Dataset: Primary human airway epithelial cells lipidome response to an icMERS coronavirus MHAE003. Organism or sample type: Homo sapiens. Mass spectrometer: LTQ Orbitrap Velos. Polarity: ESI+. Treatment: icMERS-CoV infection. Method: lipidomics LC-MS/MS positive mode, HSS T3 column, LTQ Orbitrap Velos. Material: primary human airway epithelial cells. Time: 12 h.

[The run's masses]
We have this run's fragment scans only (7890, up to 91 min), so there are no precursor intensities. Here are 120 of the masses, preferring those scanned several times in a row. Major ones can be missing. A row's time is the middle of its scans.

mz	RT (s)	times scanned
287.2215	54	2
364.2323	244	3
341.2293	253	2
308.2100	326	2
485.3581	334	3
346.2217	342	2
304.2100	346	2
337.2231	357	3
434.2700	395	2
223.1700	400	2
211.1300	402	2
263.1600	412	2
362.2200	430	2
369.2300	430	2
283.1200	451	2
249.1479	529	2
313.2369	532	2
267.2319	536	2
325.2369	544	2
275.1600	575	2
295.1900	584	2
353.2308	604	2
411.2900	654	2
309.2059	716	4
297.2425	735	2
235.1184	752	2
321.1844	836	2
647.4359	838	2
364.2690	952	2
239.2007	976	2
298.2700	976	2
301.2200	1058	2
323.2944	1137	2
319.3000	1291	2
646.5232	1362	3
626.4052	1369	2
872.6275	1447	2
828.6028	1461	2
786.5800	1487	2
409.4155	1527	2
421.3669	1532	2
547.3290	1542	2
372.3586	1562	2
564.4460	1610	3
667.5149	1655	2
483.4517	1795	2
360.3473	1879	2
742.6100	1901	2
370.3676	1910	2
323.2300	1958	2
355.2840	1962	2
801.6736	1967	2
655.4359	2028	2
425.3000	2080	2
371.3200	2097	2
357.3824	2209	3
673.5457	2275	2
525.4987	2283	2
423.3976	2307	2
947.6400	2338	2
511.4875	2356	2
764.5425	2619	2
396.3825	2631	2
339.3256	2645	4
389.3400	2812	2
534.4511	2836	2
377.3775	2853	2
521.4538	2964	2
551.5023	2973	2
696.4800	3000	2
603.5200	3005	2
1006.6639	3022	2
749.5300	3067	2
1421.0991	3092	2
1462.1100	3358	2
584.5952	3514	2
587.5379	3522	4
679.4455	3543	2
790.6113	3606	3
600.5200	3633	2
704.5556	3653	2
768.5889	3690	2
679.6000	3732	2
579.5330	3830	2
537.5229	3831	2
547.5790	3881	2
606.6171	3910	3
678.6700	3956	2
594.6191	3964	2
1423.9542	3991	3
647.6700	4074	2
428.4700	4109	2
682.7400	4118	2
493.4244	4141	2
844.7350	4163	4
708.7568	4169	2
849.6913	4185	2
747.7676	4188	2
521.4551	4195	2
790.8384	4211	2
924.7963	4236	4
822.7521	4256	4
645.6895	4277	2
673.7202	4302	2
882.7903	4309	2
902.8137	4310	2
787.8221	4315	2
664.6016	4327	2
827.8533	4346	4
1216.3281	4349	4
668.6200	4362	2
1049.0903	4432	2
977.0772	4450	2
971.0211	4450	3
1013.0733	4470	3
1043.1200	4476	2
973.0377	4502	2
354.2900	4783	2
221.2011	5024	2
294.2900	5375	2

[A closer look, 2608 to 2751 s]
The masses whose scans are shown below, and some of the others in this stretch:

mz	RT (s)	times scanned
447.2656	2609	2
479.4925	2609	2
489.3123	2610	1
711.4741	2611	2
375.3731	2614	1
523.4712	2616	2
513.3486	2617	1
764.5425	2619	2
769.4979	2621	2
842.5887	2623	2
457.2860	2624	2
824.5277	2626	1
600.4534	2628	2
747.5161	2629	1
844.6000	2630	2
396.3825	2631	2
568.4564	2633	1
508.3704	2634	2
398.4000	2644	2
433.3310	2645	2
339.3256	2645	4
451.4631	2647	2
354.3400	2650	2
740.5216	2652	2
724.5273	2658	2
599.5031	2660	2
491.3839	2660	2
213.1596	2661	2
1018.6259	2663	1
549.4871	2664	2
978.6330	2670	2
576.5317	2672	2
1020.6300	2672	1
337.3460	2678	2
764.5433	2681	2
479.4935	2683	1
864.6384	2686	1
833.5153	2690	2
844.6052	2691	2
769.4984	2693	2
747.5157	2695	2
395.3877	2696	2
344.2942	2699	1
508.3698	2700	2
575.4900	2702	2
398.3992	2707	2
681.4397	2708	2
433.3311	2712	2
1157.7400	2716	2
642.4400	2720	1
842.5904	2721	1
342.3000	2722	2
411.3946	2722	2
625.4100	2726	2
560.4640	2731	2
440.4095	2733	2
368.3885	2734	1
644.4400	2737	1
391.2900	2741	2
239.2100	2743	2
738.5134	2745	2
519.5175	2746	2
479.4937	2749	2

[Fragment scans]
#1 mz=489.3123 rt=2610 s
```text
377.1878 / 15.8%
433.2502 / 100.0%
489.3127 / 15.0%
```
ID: Neutral losses: C4H8 to 433.2502. Formula candidates: C29H46O4P+ 0.36.

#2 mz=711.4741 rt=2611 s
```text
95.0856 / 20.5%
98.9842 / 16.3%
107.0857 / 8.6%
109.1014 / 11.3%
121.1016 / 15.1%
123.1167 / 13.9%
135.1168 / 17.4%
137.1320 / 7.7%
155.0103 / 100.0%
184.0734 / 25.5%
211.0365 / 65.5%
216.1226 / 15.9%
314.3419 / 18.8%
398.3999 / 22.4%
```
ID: Small ions: 137.1320 C10H17+, 135.1168 C10H15+, 123.1167 C9H15+, 121.1016 C9H13+, 109.1014 C8H13+, 107.0857 C8H11+, 95.0856 C7H11+.

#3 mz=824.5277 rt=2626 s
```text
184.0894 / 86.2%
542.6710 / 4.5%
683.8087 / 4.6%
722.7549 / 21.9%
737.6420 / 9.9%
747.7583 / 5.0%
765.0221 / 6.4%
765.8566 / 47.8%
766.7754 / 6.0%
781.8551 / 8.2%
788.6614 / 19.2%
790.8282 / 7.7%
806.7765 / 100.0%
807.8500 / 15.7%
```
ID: Tentative composition C41H79NO13P+. Another ion of the same compound would help confirm this. Some main peaks are unassigned, so the spectrum may be mixed.

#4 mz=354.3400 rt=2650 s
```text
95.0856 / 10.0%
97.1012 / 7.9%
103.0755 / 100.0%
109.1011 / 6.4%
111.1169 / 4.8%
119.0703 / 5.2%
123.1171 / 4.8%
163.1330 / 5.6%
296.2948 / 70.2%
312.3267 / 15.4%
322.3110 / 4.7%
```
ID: Small ions: 119.0703 C5H11O3+, 109.1011 C8H13+, 103.0755 C5H11O2+, 97.1012 C7H13+, 95.0856 C7H11+.

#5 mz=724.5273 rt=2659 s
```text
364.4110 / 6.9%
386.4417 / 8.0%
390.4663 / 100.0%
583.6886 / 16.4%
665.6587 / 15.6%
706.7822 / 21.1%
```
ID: The ion is C41H75NO7P+. This scan alone may not settle the call. Some main peaks are unassigned, so the spectrum may be mixed.

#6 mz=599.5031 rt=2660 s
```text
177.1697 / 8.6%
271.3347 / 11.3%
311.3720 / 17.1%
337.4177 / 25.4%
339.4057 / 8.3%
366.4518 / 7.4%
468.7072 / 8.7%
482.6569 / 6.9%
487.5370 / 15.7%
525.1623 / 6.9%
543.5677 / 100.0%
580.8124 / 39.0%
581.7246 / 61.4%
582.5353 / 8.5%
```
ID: Reads as inorganic or metal-containing ion. Estimated probability 0.65.

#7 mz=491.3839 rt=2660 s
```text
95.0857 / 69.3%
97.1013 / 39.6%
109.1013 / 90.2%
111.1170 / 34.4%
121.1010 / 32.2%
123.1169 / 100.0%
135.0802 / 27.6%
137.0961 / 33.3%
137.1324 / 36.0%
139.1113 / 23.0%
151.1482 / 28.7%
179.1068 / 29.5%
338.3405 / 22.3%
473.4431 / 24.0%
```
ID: Formula candidates: C29H51N2O4+ 0.61. Assuming C29H51N2O4+: assigned product ions: 338.3405 C22H44NO+, 179.1068 C11H15O2+, 151.1482 C11H19+, 139.1113 C9H15O+, 137.1324 C10H17+, 137.0961 C9H13O+, 135.0802 C9H11O+, 123.1169 C9H15+, 121.1010 C9H13+, 111.1170 C8H15+, 109.1013 C8H13+, 97.1013 C7H13+, 95.0857 C7H11+.

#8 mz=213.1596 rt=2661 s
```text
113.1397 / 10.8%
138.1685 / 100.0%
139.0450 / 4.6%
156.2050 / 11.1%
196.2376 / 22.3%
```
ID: Tentative composition C11H21N2O2+. Some main peaks are unassigned, so the spectrum may be mixed.

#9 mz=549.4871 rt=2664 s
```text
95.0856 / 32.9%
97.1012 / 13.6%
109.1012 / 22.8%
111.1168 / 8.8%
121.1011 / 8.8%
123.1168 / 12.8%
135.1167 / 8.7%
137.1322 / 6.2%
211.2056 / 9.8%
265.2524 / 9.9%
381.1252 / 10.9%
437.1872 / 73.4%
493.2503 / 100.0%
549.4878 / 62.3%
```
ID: Tentative composition C35H65O4+. Some main peaks are unassigned, so the spectrum may be mixed.

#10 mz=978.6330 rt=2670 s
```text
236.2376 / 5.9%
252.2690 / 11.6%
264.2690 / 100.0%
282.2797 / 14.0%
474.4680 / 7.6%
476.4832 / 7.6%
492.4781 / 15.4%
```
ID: C50H92NO17+; most likely C50H93NO18 as [M+H-H2O]+. No structure assigned. Estimated probability 0.99. Likely class: Sphingolipids.
Candidates for C50H93NO18 [M+H-H2O]+, with the chance of each: CCCCCCCCCCCCCC=CC(O)C(COC1OC(CO)C(OC2OC(CO)C(OC3OC(CO)C(O)C(O)C3O)C(O)C2O)C(O)C1O)NC(=O)CCCCCCCCCCCCC 24% | iGb3Cer d18:1/14:0, CCCCCCCCCCCCCC=CC(O)C(COC1OC(CO)C(OC2OC(CO)C(O)C(OC3OC(CO)C(O)C(O)C3O)C2O)C(O)C1O)NC(=O)CCCCCCCCCCCCC 14% | not listed 62%
Assigned peaks: 236.2376: C16H30N+ | 252.2690: C17H34N+ | 264.2690: C18H34N+ | 282.2797: C18H36NO+ | 474.4680: C32H60NO+ | 476.4832: C32H62NO+ | 492.4781: C32H62NO2+

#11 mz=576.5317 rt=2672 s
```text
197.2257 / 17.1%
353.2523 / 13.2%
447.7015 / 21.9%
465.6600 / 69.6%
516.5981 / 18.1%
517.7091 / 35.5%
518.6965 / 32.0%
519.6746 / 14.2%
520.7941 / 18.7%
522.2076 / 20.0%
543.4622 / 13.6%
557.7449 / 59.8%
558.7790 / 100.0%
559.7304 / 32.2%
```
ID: Reads as inorganic or metal-containing ion. Estimated probability 0.65.

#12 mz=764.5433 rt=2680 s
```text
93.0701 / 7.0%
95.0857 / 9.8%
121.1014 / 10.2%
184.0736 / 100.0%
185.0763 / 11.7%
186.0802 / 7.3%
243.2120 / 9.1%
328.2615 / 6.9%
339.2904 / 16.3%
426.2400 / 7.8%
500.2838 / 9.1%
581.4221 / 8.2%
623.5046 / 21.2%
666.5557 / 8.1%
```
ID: A weak lead: PS 34:0, C40H78NO10P, [M+H]+. Estimated probability 0.66.
Assigned peaks: 93.0701: C7H9+ | 95.0857: C7H11+ | 121.1014: C9H13+ | 184.0736: C5H15NO4P+ | 243.2120: C18H27+ | 339.2904: C21H39O3+ | 623.5046: C37H70NO4P+•

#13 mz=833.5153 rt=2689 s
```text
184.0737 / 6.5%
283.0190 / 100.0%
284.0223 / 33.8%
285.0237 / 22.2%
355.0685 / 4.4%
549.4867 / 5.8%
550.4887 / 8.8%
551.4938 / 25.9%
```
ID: Tentative composition C41H79NaO13P+. Estimated probability 0.54. Likely class: Glycerophospholipids.
Assigned peaks: 283.0190: C6H13NaO9P+

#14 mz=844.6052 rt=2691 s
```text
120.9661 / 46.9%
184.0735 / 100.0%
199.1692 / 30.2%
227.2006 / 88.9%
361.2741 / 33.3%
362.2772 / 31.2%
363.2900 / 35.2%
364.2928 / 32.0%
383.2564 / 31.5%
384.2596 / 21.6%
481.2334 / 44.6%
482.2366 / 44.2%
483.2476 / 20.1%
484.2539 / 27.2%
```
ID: A weak lead: PS 40:2, C46H86NO10P, [M+H]+. Estimated probability 0.58.
Assigned peaks: 184.0735: C5H15NO4P+ | 199.1692: C12H23O2+ | 227.2006: C14H27O2+ | 361.2741: C23H37O3+ | 363.2900: C23H39O3+

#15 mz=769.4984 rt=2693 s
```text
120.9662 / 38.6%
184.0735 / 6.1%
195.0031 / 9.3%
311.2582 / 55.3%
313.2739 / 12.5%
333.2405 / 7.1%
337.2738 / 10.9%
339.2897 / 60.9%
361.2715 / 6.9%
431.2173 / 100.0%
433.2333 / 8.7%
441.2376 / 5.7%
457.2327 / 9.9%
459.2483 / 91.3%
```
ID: Tentative composition C40H75NaO10P+. Estimated probability 0.69.
Assigned peaks: 195.0031: C3H9NaO6P+ | 311.2582: C19H35O3+ | 313.2739: C19H37O3+ | 333.2405: C19H34NaO3+ | 337.2738: C21H37O3+ | 339.2897: C21H39O3+ | 361.2715: C21H38NaO3+ | 431.2173: C19H37NaO7P+ | 441.2376: C21H39NaO6P+ | 457.2327: C21H39NaO7P+ | 459.2483: C21H41NaO7P+

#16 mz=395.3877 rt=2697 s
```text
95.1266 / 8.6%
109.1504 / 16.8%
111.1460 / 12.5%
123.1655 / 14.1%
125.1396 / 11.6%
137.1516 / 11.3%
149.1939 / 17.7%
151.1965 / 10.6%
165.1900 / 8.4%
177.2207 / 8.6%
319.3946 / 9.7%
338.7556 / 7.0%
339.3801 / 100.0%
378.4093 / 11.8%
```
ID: The ion is C26H51O2+. This scan alone may not settle the call. Some main peaks are unassigned, so the spectrum may be mixed.

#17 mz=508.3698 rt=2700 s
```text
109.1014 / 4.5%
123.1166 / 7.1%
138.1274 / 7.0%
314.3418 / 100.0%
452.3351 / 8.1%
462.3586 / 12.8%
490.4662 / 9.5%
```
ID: Small ions: 138.1274 C9H16N+, 123.1166 C9H15+.

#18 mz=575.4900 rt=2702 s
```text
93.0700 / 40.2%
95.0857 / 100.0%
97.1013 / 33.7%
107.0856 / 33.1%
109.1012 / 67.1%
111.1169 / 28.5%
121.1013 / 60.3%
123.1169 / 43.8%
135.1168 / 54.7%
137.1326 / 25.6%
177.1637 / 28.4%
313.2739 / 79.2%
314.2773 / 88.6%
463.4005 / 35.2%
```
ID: Small ions: 137.1326 C10H17+, 135.1168 C10H15+, 123.1169 C9H15+, 121.1013 C9H13+, 111.1169 C8H15+, 109.1012 C8H13+, 107.0856 C8H11+, 97.1013 C7H13+, 95.0857 C7H11+, 93.0700 C7H9+.

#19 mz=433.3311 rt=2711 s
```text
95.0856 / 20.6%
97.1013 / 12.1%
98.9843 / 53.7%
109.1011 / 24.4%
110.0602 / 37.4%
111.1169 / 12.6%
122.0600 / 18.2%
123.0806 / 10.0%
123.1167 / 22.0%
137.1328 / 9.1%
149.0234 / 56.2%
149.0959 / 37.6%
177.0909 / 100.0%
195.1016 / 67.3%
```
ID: Tentative composition C27H45O4+. This scan alone may not settle the call. Estimated probability 0.80.
Assigned peaks: 95.0856: C7H11+ | 97.1013: C7H13+ | 109.1011: C8H13+ | 111.1169: C8H15+ | 123.0806: C8H11O+ | 123.1167: C9H15+ | 137.1328: C10H17+ | 149.0234: C8H5O3+ | 149.0959: C10H13O+ | 177.0909: C11H13O2+ | 195.1016: C11H15O3+

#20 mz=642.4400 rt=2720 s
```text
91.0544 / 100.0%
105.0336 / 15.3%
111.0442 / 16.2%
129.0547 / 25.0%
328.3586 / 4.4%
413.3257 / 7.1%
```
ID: Small ions: 129.0547 C6H9O3+, 111.0442 C6H7O2+, 91.0544 C7H7+. Often a marker: 91.0544 (benzyl or tropylium); isomers are possible. Formula candidates: C35H66NO5P2+ 0.16.

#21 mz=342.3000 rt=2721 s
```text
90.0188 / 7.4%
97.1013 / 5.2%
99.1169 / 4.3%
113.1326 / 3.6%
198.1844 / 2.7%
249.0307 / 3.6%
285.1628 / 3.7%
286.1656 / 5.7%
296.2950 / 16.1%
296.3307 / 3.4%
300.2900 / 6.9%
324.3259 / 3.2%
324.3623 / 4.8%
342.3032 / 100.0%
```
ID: Neutral losses: C2H2O to 300.2900, CH2O2 to 296.2950. Formula candidates: C20H40NO3+ 0.78. The first would be C20H39NO3 as [M+H]+. Assuming C20H40NO3+: fragments: 300.2900 C18H38NO2+, 296.2950 C19H38NO+, 198.1844 C12H24NO+, 113.1326 C8H17+, 99.1169 C7H15+, 97.1013 C7H13+, 90.0188 C2H4NO3+.

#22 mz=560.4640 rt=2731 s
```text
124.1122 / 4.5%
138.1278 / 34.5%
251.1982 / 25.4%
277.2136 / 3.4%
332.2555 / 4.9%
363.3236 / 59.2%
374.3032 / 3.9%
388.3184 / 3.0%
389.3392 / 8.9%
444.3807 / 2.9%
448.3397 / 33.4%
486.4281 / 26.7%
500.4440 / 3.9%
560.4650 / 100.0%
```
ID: Tentative composition C33H63NNaO4+. Estimated probability 0.58.
Candidates for C33H63NO4 [M+Na]+, with the chance of each: CCCCCCCCCCCCCCCCCCCCCC(=O)OC1CC(C)(C)N(OC(C)=O)C(C)(C)C1 (in silico) 14% | not listed 86%
Assigned peaks: 124.1122: C8H14N+ | 138.1278: C9H16N+ | 251.1982: C14H28NaO2+ | 277.2136: C16H30NaO2+ | 332.2555: C19H35NNaO2+ | 363.3236: C22H44NaO2+ | 374.3032: C22H41NNaO2+ | 388.3184: C23H43NNaO2+ | 389.3392: C24H46NaO2+ | 444.3807: C27H51NNaO2+ | 448.3397: C25H47NNaO4+ | 486.4281: C30H57NNaO2+ (C3H6O2 lost) | 500.4440: C31H59NNaO2+ (C2H4O2 lost) | 560.4650: precursor

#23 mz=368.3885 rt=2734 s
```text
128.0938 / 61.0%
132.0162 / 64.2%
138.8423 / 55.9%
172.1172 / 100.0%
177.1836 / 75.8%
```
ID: Tentative composition C24H50NO+. Some main peaks are unassigned, so the spectrum may be mixed.

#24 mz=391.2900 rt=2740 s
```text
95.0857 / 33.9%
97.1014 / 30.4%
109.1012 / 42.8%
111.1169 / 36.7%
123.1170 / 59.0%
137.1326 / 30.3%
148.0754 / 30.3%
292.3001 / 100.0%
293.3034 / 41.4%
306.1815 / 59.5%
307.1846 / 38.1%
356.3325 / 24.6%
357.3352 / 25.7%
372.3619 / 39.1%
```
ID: Small ions: 137.1326 C10H17+, 123.1170 C9H15+, 111.1169 C8H15+, 109.1012 C8H13+, 97.1014 C7H13+, 95.0857 C7H11+.

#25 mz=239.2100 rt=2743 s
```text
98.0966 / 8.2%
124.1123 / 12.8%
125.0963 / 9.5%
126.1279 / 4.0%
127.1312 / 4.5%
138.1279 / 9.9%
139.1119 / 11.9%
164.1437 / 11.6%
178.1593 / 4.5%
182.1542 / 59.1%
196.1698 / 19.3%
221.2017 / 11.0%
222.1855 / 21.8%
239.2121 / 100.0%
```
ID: C14H27N2O+; most likely C14H26N2O as [M+H]+. No structure assigned. Estimated probability 0.72.
Assigned peaks: 98.0966: C6H12N+ | 124.1123: C8H14N+ | 125.0963: C8H13O+ | 126.1279: C8H16N+ | 138.1279: C9H16N+ | 139.1119: C9H15O+ | 164.1437: C11H18N+ (C3H9NO lost) | 178.1593: C12H20N+ (C2H7NO lost) | 182.1542: C11H20NO+ (C3H7N lost) | 196.1698: C12H22NO+ (C2H5N lost) | 221.2017: C14H25N2+ (H2O lost) | 222.1855: C14H24NO+ (NH3 lost) | 239.2121: precursor

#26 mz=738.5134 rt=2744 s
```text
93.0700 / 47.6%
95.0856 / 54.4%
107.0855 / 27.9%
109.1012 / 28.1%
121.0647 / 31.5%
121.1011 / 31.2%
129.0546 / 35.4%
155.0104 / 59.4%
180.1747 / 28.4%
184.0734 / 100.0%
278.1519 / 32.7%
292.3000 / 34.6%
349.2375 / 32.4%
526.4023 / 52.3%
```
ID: Small ions: 129.0546 C6H9O3+, 121.1011 C9H13+, 109.1012 C8H13+, 107.0855 C8H11+, 95.0856 C7H11+, 93.0700 C7H9+.

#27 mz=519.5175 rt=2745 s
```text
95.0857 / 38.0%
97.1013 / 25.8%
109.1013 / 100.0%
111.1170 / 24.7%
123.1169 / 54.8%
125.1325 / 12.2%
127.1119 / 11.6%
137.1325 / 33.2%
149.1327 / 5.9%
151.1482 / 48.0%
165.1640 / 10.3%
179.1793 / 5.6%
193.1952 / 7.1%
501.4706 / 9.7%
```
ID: Small ions: 165.1640 C12H21+, 151.1482 C11H19+, 149.1327 C11H17+, 137.1325 C10H17+, 127.1119 C8H15O+, 125.1325 C9H17+, 123.1169 C9H15+, 111.1170 C8H15+, 109.1013 C8H13+, 97.1013 C7H13+, 95.0857 C7H11+.

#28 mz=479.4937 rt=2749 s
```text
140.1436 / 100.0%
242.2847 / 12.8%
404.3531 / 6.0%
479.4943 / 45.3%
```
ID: Small ions: 140.1436 C9H18N+. Formula candidates: C31H63N2O+ 0.40.

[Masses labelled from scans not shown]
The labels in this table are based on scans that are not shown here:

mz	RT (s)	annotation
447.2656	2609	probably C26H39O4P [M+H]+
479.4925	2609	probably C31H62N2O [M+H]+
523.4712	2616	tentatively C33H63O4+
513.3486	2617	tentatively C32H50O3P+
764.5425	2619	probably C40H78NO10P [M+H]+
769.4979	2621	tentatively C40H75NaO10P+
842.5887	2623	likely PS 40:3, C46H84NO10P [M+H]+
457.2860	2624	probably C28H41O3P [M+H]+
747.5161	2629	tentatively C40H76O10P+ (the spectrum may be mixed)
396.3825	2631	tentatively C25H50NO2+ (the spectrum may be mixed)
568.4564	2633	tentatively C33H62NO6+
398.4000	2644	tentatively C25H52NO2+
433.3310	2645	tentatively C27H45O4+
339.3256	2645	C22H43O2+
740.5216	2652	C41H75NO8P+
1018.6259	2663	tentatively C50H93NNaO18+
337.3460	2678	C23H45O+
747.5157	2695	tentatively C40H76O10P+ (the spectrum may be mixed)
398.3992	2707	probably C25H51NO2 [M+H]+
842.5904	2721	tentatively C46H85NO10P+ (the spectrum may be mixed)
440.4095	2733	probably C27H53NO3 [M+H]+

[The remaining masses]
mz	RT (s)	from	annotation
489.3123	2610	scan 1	unknown
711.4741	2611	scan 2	unknown
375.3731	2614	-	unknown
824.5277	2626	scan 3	tentatively C41H79NO13P+ (the spectrum may be mixed)
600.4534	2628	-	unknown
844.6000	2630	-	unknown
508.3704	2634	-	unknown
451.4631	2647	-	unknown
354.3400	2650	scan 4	unknown
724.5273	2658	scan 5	probably C41H75NO7P+ (the spectrum may be mixed)
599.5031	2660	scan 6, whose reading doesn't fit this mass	unknown
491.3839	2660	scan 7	unknown
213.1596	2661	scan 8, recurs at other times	tentatively C11H21N2O2+ (the spectrum may be mixed) (perhaps background, or a peak's tail)
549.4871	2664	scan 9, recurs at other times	tentatively C35H65O4+ (the spectrum may be mixed) (perhaps background, or a peak's tail)
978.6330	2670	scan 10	probably C50H93NO18 [M+H-H2O]+
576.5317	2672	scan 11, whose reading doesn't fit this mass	unknown
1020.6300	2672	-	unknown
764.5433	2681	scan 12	tentatively PS 34:0, C40H78NO10P [M+H]+
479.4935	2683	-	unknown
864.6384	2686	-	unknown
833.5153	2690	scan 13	tentatively C41H79NaO13P+
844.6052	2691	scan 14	tentatively PS 40:2, C46H86NO10P [M+H]+
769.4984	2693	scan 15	tentatively C40H75NaO10P+
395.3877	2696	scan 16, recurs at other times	probably C26H51O2+ (the spectrum may be mixed) (perhaps background, or a peak's tail)
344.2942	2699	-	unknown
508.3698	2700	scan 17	unknown
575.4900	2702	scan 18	unknown
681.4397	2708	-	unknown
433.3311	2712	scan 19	tentatively C27H45O4+
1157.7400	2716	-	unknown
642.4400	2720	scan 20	unknown
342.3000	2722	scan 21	unknown
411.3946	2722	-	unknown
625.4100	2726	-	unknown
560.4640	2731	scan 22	tentatively C33H63NNaO4+
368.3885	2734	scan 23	tentatively C24H50NO+ (the spectrum may be mixed)
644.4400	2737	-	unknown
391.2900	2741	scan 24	unknown
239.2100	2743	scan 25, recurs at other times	probably C14H26N2O [M+H]+ (perhaps background, or a peak's tail)
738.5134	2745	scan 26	unknown
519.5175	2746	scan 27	unknown
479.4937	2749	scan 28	unknown